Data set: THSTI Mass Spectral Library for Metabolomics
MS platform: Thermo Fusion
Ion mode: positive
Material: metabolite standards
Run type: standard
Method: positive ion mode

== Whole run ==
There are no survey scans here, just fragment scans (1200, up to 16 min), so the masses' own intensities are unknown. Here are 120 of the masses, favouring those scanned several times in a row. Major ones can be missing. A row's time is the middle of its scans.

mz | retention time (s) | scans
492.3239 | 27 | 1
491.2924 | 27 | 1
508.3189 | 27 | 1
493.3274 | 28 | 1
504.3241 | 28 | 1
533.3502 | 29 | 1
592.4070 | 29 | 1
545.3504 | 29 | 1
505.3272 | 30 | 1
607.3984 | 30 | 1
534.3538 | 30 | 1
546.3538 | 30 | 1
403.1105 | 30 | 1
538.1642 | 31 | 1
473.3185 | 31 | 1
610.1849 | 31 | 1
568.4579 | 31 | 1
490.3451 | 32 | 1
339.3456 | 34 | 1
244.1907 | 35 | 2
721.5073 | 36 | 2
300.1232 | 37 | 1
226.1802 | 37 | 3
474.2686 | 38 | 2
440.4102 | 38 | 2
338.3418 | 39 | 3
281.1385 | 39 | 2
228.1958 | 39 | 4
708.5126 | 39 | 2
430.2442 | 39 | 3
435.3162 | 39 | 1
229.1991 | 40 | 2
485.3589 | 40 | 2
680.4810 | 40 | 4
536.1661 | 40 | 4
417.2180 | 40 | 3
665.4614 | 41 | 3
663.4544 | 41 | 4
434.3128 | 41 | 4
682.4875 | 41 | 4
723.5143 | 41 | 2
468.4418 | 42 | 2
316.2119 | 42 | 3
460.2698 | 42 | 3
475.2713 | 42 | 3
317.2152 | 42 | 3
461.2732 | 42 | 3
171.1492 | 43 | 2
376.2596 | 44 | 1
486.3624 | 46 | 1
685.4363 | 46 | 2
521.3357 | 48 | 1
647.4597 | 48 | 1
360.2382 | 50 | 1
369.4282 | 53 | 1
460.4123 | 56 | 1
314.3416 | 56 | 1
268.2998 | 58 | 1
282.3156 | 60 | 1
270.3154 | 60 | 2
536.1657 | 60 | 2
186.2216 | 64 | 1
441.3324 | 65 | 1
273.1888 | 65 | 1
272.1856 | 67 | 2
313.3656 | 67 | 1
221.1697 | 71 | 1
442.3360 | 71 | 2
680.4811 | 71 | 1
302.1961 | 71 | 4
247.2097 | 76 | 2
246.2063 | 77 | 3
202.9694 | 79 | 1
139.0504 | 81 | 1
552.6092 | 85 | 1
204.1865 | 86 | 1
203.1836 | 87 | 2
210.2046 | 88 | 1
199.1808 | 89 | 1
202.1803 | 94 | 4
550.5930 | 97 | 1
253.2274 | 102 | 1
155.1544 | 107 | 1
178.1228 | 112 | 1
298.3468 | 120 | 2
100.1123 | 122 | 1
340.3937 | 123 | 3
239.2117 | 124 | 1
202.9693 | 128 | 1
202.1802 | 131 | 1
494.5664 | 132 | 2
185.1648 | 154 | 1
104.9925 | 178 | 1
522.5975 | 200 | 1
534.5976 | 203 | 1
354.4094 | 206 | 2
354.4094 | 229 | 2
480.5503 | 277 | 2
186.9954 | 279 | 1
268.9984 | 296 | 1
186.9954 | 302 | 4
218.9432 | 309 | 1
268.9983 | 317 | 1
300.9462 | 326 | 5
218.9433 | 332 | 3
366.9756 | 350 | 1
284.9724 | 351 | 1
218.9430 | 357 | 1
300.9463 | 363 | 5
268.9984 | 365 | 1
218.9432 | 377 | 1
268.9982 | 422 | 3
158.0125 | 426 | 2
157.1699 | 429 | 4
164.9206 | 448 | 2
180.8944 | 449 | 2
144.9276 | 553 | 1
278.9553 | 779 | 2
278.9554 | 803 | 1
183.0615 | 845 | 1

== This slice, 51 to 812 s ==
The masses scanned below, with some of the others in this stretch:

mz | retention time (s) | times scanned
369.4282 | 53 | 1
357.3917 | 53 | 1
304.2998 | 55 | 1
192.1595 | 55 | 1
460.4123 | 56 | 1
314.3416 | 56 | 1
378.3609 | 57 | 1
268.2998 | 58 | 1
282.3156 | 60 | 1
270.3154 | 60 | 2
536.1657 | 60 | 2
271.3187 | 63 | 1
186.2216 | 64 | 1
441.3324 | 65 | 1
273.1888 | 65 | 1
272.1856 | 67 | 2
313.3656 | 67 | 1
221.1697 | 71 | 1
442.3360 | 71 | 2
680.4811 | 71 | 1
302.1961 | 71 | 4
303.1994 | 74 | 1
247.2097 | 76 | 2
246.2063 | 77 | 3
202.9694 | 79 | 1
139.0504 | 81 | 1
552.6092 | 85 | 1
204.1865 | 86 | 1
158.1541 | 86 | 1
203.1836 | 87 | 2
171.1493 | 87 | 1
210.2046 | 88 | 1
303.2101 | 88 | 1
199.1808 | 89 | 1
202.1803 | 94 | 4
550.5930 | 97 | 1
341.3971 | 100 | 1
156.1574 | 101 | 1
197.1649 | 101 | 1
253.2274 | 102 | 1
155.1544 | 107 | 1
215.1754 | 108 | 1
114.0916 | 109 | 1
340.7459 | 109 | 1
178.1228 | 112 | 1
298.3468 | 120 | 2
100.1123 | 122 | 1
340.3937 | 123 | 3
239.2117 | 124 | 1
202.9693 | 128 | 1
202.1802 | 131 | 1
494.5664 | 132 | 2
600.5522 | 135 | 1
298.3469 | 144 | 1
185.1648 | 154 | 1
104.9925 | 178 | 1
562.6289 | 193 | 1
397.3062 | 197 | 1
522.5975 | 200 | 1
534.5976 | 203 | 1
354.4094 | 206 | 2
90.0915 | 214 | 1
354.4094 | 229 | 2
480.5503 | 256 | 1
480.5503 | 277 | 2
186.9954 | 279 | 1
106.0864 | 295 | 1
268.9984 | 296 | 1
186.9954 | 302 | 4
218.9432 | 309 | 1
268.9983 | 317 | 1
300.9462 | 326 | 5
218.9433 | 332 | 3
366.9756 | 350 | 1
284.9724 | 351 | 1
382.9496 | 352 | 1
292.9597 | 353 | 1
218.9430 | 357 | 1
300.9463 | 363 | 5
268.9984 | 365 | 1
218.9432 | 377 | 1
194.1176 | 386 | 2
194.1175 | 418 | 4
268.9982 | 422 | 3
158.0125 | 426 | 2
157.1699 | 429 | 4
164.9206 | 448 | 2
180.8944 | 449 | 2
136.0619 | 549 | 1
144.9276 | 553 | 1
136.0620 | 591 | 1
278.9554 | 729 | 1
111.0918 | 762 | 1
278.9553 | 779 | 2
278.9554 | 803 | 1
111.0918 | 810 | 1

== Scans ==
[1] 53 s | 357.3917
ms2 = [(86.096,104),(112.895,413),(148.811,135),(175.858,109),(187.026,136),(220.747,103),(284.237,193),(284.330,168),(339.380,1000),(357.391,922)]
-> Mass differences fit H2O to 339.380. Low-mass fragments fit 86.096 C5H12N+.

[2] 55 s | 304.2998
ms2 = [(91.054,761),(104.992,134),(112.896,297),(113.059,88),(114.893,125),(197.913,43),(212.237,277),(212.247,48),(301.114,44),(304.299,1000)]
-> Low-mass fragments fit 91.054 C7H7+. Often a marker: 91.054 (benzyl or tropylium); isomers are possible.

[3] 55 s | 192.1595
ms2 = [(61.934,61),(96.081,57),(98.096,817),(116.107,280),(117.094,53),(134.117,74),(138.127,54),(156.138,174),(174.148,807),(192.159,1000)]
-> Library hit: Triisopropanolamine; C9H21NO3; [M+H]+; CC(O)CN(CC(C)O)CC(C)O. Regioisomers cannot be ruled out by MS2.
Peak formulas, by exact mass:
m/z 192.159 C9H22NO3+ (precursor)
m/z 174.148 C9H20NO2+ loss of H2O
m/z 156.138 C9H18NO+ loss of 2 H2O
m/z 138.127 C9H16N+ loss of 3 H2O
m/z 116.107 C6H14NO+ loss of C3H8O2
m/z 98.096 C6H12N+
m/z 96.081 C6H10N+

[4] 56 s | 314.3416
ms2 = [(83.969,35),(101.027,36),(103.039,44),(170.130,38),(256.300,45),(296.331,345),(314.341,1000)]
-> Composition C20H44NO+; not identified further.
Peak formulas, by exact mass:
m/z 314.341 C20H44NO+ (precursor)
m/z 296.331 C20H42N+ loss of H2O
m/z 256.300 C17H38N+ loss of C3H6O
Chance of each structure for C20H43NO [M+H]+:
Paecilaminol, CCC(C)CC(C)CCCCCCCCCCC(O)C(C)N (0.14)
something else (0.86)

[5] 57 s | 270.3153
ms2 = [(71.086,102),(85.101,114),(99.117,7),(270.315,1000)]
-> Composition C18H40N+; not identified further. Likely class: Organonitrogen compounds.
Peak formulas, by exact mass:
m/z 270.315 C18H40N+ (precursor)
m/z 99.117 C7H15+
m/z 85.101 C6H13+
m/z 71.086 C5H11+

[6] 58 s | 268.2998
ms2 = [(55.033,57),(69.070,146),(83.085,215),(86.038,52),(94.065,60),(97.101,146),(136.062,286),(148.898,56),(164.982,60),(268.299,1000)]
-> Composition C18H38N+; not identified further.

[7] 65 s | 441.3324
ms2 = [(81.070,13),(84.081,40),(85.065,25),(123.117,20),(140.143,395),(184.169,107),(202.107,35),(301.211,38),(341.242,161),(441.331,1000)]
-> Likely formula C24H44N2O5 ([M+H]+, ion C24H45N2O5+).
Peak formulas, by exact mass:
m/z 441.331 C24H45N2O5+ (precursor)
m/z 341.242 C18H33N2O4+
m/z 202.107 C9H16NO4+
m/z 184.169 C11H22NO+
m/z 140.143 C9H18N+
m/z 123.117 C9H15+
m/z 85.065 C5H9O+
m/z 84.081 C5H10N+

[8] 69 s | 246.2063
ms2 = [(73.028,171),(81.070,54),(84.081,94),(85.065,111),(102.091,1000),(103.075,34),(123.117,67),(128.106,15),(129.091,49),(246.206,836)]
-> Composition C13H28NO3+; not identified further.
Peak formulas, by exact mass:
m/z 246.206 C13H28NO3+ (precursor)
m/z 129.091 C7H13O2+
m/z 123.117 C9H15+
m/z 102.091 C5H12NO+
m/z 85.065 C5H9O+
m/z 84.081 C5H10N+
m/z 81.070 C6H9+
m/z 73.028 C3H5O2+

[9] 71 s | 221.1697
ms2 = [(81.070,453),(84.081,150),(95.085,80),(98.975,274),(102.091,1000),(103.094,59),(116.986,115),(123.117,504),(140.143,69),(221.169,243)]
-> Low-mass fragments fit 102.091 C5H12NO+.

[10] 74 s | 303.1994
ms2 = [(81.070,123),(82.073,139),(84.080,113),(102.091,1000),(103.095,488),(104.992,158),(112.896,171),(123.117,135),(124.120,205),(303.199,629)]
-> Tentative composition C15H28NO5+. What was isolated is the M+1 isotope of that ion.

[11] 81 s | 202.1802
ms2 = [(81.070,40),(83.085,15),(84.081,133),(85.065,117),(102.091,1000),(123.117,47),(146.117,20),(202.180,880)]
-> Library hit: 4-Hydroxy-1-(2-hydroxyethyl)-2,2,6,6-tetramethylpiperidine; C11H23NO2; [M+H]+; C(CO)N1C(C)(C)CC(O)CC1(C)C. Regioisomers cannot be ruled out by MS2.
Peak formulas, by exact mass:
m/z 202.180 C11H24NO2+ (precursor)
m/z 146.117 C7H16NO2+ loss of C4H8
m/z 123.117 C9H15+
m/z 102.091 C5H12NO+
m/z 85.065 C5H9O+
m/z 84.081 C5H10N+ tetrahydropyridinium (piperidine type)
m/z 83.085 C6H11+
m/z 81.070 C6H9+

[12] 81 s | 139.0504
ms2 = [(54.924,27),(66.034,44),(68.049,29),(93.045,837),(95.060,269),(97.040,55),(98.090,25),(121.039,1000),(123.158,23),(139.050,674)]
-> [M+H]+, C6H6N2O2, O=C(O)C=Cc1c[nH]cn1, Urocanic acid [level 2] No standard was run, so an isomer is possible.
Peak formulas, by exact mass:
m/z 139.050 C6H7N2O2+ (precursor)
m/z 121.039 C6H5N2O+ loss of H2O
m/z 97.040 C4H5N2O+ loss of C2H2O
m/z 95.060 C5H7N2+ loss of CO2
m/z 93.045 C5H5N2+ loss of CH2O2
m/z 68.049 C4H6N+ loss of C2HNO2
m/z 66.034 C4H4N+ loss of C2H3NO2

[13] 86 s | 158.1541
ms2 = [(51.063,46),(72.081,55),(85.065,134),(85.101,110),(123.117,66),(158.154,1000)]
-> Likely formula C9H19NO ([M+H]+, ion C9H20NO+).
Peak formulas, by exact mass:
m/z 158.154 C9H20NO+ (precursor)
m/z 123.117 C9H15+ loss of H2O + NH3
m/z 85.101 C6H13+ loss of C3H7NO
m/z 85.065 C5H9O+ loss of C4H11N
m/z 72.081 C4H10N+ loss of C5H10O
Chance of each structure for C9H19NO [M+H]+:
5-(diethylamino)pentan-2-one, CCN(CC)CCCC(C)=O (0.16)
something else (0.84)

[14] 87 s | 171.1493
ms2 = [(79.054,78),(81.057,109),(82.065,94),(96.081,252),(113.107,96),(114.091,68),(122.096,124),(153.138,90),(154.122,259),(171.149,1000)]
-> Composition C9H19N2O+; not identified further. Possibly formed in the source.
Peak formulas, by exact mass:
m/z 171.149 C9H19N2O+ (precursor)
m/z 154.122 C9H16NO+ loss of NH3
m/z 153.138 C9H17N2+ loss of H2O
m/z 122.096 C8H12N+
m/z 114.091 C6H12NO+ loss of C3H7N
m/z 113.107 C6H13N2+ loss of C3H6O
m/z 96.081 C6H10N+ loss of C3H9NO
m/z 82.065 C5H8N+ loss of C4H11NO
m/z 79.054 C6H7+

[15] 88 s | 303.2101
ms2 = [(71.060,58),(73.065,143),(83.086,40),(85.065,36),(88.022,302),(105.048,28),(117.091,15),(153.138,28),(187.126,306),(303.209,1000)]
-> Ranked ion formulas (unconfirmed): C15H31N2O2S+, score 0.24. Low-mass fragments fit 153.138 C9H17N2+, 117.091 C6H13O2+, 85.065 C5H9O+, 83.086 C6H11+, 73.065 C4H9O+, 71.060 C3H7N2+.

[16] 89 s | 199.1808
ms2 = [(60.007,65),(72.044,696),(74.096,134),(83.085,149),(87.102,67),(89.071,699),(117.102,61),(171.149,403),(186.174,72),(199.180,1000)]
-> [M+H]+ of C11H22N2O, probably Cycluron, CN(C)C(=O)NC1CCCCCCC1. Likely class: Organic carbonic acids and derivatives.
Peak formulas, by exact mass:
m/z 199.180 C11H23N2O+ (precursor)
m/z 171.149 C9H19N2O+ loss of C2H4
m/z 117.102 C5H13N2O+ loss of C6H10
m/z 89.071 C3H9N2O+
m/z 83.085 C6H11+
m/z 74.096 C4H12N+
m/z 72.044 C3H6NO+
Chance of each structure for C11H22N2O [M+H]+:
Cycluron, CN(C)C(=O)NC1CCCCCCC1 (0.81)
something else (0.19)

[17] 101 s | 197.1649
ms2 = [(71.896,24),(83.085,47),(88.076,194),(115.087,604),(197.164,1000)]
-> Likely formula C11H20N2O ([M+H]+, ion C11H21N2O+).
Peak formulas, by exact mass:
m/z 197.164 C11H21N2O+ (precursor)
m/z 115.087 C5H11N2O+ loss of C6H10
m/z 88.076 C4H10NO+
m/z 83.085 C6H11+

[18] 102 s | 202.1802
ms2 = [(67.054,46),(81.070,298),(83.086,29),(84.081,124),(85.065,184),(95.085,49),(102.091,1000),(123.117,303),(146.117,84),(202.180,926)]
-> Level 2: 4-Hydroxy-1-(2-hydroxyethyl)-2,2,6,6-tetramethylpiperidine | C11H23NO2 | [M+H]+ | CC1(C)CC(O)CC(C)(C)N1CCO.
Peak formulas, by exact mass:
m/z 202.180 C11H24NO2+ (precursor)
m/z 146.117 C7H16NO2+ loss of C4H8
m/z 123.117 C9H15+
m/z 102.091 C5H12NO+
m/z 95.085 C7H11+
m/z 85.065 C5H9O+
m/z 84.081 C5H10N+ tetrahydropyridinium (piperidine type)
m/z 83.086 C6H11+
m/z 81.070 C6H9+
m/z 67.054 C5H7+

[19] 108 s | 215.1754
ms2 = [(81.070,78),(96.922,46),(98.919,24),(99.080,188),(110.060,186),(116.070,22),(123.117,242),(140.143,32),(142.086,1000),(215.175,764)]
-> Composition C11H23N2O2+; not identified further.
Peak formulas, by exact mass:
m/z 215.175 C11H23N2O2+ (precursor)
m/z 142.086 C7H12NO2+ loss of C4H11N
m/z 123.117 C9H15+ loss of C2H8N2O2
m/z 110.060 C6H8NO+
m/z 99.080 C6H11O+
m/z 81.070 C6H9+

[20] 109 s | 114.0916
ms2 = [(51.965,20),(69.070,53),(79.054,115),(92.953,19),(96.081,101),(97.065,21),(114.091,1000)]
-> Composition C6H12NO+; not identified further.
Peak formulas, by exact mass:
m/z 114.091 C6H12NO+ (precursor)
m/z 97.065 C6H9O+ loss of NH3
m/z 96.081 C6H10N+ loss of H2O
m/z 79.054 C6H7+ loss of H2O + NH3
m/z 69.070 C5H9+ loss of CH3NO

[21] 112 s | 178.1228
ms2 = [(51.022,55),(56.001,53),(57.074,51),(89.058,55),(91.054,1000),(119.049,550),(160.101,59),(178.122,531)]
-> Composition C11H16NO+; not identified further.
Peak formulas, by exact mass:
m/z 178.122 C11H16NO+ (precursor)
m/z 119.049 C8H7O+ loss of C3H9N
m/z 91.054 C7H7+ loss of C4H9NO

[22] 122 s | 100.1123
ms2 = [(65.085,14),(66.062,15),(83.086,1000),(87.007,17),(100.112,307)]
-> Composition C6H14N+; not identified further.
Peak formulas, by exact mass:
m/z 100.112 C6H14N+ (precursor)
m/z 83.086 C6H11+ loss of NH3

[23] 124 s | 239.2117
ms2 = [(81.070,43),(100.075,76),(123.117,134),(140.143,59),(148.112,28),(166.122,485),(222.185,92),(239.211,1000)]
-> Likely formula C14H26N2O ([M+H]+, ion C14H27N2O+).
Peak formulas, by exact mass:
m/z 239.211 C14H27N2O+ (precursor)
m/z 222.185 C14H24NO+ loss of NH3
m/z 166.122 C10H16NO+ loss of C4H11N
m/z 140.143 C9H18N+ loss of C5H9NO
m/z 123.117 C9H15+
m/z 100.075 C5H10NO+
m/z 81.070 C6H9+
Chance of each structure for C14H26N2O [M+H]+:
1-(2,2,6,6-tetramethylpiperidin-4-yl)piperidin-2-one, CC1(C)CC(N2CCCCC2=O)CC(C)(C)N1 (0.41)
3-methyl-N-(2,2,6,6-tetramethylpiperidin-4-yl)but-2-enamide, CC(C)=CC(=O)NC1CC(C)(C)NC(C)(C)C1 (0.03)
something else (0.56)

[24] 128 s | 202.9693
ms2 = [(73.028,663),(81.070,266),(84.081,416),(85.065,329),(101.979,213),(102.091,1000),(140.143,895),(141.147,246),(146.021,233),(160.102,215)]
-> Unknown.

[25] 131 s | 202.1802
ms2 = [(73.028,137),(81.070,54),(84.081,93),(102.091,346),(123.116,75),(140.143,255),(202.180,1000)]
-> Likely formula C11H23NO2 ([M+H]+, ion C11H24NO2+).
Peak formulas, by exact mass:
m/z 202.180 C11H24NO2+ (precursor)
m/z 140.143 C9H18N+ loss of C2H6O2
m/z 123.116 C9H15+
m/z 102.091 C5H12NO+
m/z 84.081 C5H10N+
m/z 81.070 C6H9+
m/z 73.028 C3H5O2+
Chance of each structure for C11H23NO2 [M+H]+:
4-Hydroxy-1-(2-hydroxyethyl)-2,2,6,6-tetramethylpiperidine, CC1(C)CC(O)CC(C)(C)N1CCO (0.25)
1-(1-hydroxyethyl)-2,2,6,6-tetramethylpiperidin-4-ol, CC(O)N1C(C)(C)CC(O)CC1(C)C (0.13)
something else (0.62)

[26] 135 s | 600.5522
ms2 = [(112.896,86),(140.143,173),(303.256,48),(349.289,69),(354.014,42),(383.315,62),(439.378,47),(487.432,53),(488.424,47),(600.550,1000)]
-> Low-mass fragments fit 140.143 C9H18N+.

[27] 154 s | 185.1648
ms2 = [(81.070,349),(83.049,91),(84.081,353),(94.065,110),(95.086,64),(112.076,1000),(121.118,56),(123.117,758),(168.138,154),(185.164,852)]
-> Composition C10H21N2O+; not identified further.
Peak formulas, by exact mass:
m/z 185.164 C10H21N2O+ (precursor)
m/z 168.138 C10H18NO+ loss of NH3
m/z 123.117 C9H15+ loss of CH6N2O
m/z 112.076 C6H10NO+ loss of C4H11N
m/z 95.086 C7H11+ loss of C3H10N2O
m/z 94.065 C6H8N+
m/z 84.081 C5H10N+
m/z 83.049 C5H7O+
m/z 81.070 C6H9+

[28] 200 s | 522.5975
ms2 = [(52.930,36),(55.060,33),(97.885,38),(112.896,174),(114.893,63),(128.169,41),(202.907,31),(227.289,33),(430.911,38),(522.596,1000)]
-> Tentative composition C36H76N+.

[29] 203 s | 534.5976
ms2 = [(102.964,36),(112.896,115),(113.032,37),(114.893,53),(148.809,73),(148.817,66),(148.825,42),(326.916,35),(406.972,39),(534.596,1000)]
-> Reads as inorganic or metal-containing ion.

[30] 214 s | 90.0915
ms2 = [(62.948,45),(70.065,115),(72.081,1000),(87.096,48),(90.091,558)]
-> [M+H]+ of C4H11NO, probably Dimethylethanolamine, CN(C)CCO. Likely class: Organonitrogen compounds.
Peak formulas, by exact mass:
m/z 90.091 C4H12NO+ (precursor)
m/z 72.081 C4H10N+ loss of H2O
Chance of each structure for C4H11NO [M+H]+:
Dimethylethanolamine, CN(C)CCO (0.80)
something else (0.20)

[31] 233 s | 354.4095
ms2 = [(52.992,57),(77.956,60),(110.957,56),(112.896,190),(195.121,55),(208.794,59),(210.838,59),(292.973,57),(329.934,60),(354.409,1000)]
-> Tentative composition C24H52N+.

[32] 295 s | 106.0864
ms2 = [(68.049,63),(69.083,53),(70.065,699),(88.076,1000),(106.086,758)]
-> [M+H]+ of C4H11NO2, probably Diethanolamine, OCCNCCO. Likely class: Organonitrogen compounds.
Peak formulas, by exact mass:
m/z 106.086 C4H12NO2+ (precursor)
m/z 88.076 C4H10NO+ loss of H2O
m/z 70.065 C4H8N+ loss of 2 H2O
Chance of each structure for C4H11NO2 [M+H]+:
Diethanolamine, OCCNCCO (0.87)
something else (0.13)

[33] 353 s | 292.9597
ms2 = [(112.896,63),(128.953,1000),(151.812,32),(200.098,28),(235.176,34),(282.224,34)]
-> Reads as inorganic or metal-containing ion.

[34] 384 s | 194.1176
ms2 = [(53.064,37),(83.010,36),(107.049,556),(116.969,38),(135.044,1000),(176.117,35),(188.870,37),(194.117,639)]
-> Composition C11H16NO2+; not identified further.
Peak formulas, by exact mass:
m/z 194.117 C11H16NO2+ (precursor)
m/z 135.044 C8H7O2+ loss of C3H9N
m/z 107.049 C7H7O+ loss of C4H9NO

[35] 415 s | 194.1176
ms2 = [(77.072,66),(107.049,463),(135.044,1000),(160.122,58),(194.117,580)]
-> Composition C11H16NO2+; not identified further.
Peak formulas, by exact mass:
m/z 194.117 C11H16NO2+ (precursor)
m/z 135.044 C8H7O2+ loss of C3H9N
m/z 107.049 C7H7O+ loss of C4H9NO

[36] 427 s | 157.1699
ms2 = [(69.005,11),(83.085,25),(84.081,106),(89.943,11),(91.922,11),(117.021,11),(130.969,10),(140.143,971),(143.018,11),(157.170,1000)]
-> Likely formula C9H20N2 ([M+H]+, ion C9H21N2+).
Peak formulas, by exact mass:
m/z 157.170 C9H21N2+ (precursor)
m/z 140.143 C9H18N+ loss of NH3
m/z 84.081 C5H10N+ loss of C4H11N
Chance of each structure for C9H20N2 [M+H]+:
4-Amino-2,2,6,6-tetramethylpyridine, CC1(C)CC(N)CC(C)(C)N1 (0.16)
something else (0.84)

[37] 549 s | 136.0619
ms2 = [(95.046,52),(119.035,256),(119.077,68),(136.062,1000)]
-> Composition C5H6N5+; not identified further.
Peak formulas, by exact mass:
m/z 136.062 C5H6N5+ (precursor)
m/z 119.035 C5H3N4+ loss of NH3

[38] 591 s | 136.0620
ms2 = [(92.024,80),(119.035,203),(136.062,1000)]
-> Composition C5H6N5+; not identified further.
Peak formulas, by exact mass:
m/z 136.062 C5H6N5+ (precursor)
m/z 119.035 C5H3N4+ loss of NH3
m/z 92.024 C4H2N3+ loss of CH4N2

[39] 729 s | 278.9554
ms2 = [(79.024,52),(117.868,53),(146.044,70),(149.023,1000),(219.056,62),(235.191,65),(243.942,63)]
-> Tentative composition C10H5FNaO3S2+.
Peak formulas, by exact mass:
m/z 149.023 C8H5O3+

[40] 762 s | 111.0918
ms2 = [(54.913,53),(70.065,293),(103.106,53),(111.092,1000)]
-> Composition C6H11N2+; not identified further.
Peak formulas, by exact mass:
m/z 111.092 C6H11N2+ (precursor)
m/z 70.065 C4H8N+ loss of C2H3N

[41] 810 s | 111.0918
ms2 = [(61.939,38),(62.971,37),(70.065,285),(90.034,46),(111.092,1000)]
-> Composition C6H11N2+; not identified further.
Peak formulas, by exact mass:
m/z 111.092 C6H11N2+ (precursor)
m/z 70.065 C4H8N+ loss of C2H3N

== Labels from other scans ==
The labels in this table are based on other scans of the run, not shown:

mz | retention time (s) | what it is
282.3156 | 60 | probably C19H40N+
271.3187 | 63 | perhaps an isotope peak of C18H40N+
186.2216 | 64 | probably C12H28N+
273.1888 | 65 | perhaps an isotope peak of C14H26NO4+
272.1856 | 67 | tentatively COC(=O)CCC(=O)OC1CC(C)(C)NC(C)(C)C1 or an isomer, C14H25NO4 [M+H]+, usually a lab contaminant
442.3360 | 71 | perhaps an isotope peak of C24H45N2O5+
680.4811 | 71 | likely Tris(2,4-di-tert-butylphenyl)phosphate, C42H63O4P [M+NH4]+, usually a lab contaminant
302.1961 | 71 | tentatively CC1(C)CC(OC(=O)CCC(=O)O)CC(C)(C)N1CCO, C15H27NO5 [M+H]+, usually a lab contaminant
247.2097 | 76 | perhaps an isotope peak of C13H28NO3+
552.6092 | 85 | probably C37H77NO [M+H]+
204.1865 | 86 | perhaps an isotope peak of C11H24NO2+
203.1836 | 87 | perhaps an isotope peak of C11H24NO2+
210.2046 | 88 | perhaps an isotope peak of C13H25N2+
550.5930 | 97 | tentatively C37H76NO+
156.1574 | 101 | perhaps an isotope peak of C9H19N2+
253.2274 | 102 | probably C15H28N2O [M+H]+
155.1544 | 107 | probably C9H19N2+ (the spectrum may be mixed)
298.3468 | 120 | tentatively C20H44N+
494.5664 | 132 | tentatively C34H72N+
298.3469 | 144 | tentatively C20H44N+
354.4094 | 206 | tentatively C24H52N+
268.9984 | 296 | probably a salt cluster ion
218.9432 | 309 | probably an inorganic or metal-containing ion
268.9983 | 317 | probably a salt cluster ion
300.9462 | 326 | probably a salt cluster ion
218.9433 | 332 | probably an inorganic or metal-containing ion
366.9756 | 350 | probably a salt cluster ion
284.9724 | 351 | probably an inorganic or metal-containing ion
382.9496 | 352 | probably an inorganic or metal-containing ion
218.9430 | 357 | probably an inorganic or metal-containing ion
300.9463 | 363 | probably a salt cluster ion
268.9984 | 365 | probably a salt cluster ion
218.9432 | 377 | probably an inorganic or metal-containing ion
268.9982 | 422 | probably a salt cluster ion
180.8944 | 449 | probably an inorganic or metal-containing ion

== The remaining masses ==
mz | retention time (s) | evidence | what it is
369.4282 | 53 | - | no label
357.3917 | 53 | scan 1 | no label
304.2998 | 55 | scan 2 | no label
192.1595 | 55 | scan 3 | putatively Triisopropanolamine, C9H21NO3 [M+H]+, usually a lab contaminant
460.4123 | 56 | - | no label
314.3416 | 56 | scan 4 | C20H44NO+
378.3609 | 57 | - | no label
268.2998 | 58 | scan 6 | probably C18H38N+
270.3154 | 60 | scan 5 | C18H40N+
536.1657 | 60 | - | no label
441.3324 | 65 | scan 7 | probably C24H44N2O5 [M+H]+
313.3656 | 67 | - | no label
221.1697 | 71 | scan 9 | no label
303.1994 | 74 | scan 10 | perhaps an isotope peak of C15H28NO5+
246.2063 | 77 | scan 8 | C13H28NO3+
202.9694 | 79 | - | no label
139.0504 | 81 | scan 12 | putatively Urocanic acid, C6H6N2O2 [M+H]+
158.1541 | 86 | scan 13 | probably C9H19NO [M+H]+
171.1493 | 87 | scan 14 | C9H19N2O+
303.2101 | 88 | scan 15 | no label
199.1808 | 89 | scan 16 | likely Cycluron, C11H22N2O [M+H]+
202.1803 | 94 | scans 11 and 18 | putatively 4-Hydroxy-1-(2-hydroxyethyl)-2,2,6,6-tetramethylpiperidine, C11H23NO2 [M+H]+, usually a lab contaminant
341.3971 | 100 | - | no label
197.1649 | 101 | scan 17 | probably C11H20N2O [M+H]+
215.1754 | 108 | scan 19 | C11H23N2O2+
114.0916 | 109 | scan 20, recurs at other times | C6H12NO+ (perhaps background, or a peak's tail)
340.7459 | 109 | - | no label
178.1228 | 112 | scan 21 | C11H16NO+
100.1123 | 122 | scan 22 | C6H14N+
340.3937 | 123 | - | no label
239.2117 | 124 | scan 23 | probably C14H26N2O [M+H]+
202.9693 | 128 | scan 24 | no label
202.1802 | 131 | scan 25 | probably C11H23NO2 [M+H]+
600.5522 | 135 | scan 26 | no label
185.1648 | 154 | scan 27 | C10H21N2O+
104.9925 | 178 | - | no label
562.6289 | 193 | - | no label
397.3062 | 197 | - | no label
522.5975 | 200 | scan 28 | tentatively C36H76N+
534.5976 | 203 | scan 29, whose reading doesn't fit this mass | no label
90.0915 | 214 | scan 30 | likely Dimethylethanolamine, C4H11NO [M+H]+
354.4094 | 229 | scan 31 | tentatively C24H52N+
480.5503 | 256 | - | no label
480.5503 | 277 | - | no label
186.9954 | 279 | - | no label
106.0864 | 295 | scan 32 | likely Diethanolamine, C4H11NO2 [M+H]+, usually a lab contaminant
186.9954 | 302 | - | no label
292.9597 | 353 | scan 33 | probably an inorganic or metal-containing ion
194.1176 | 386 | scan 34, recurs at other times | C11H16NO2+ (perhaps background, or a peak's tail)
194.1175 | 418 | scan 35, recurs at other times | C11H16NO2+ (perhaps background, or a peak's tail)
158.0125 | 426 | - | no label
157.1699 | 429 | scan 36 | probably C9H20N2 [M+H]+
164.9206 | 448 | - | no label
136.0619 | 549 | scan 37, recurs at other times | C5H6N5+ (perhaps background, or a peak's tail)
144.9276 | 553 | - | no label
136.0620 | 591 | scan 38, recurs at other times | C5H6N5+ (perhaps background, or a peak's tail)
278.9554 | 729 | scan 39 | tentatively C10H5FNaO3S2+
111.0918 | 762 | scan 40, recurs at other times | C6H11N2+ (perhaps background, or a peak's tail)
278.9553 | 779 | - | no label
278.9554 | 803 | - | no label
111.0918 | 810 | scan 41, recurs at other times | C6H11N2+ (perhaps background, or a peak's tail)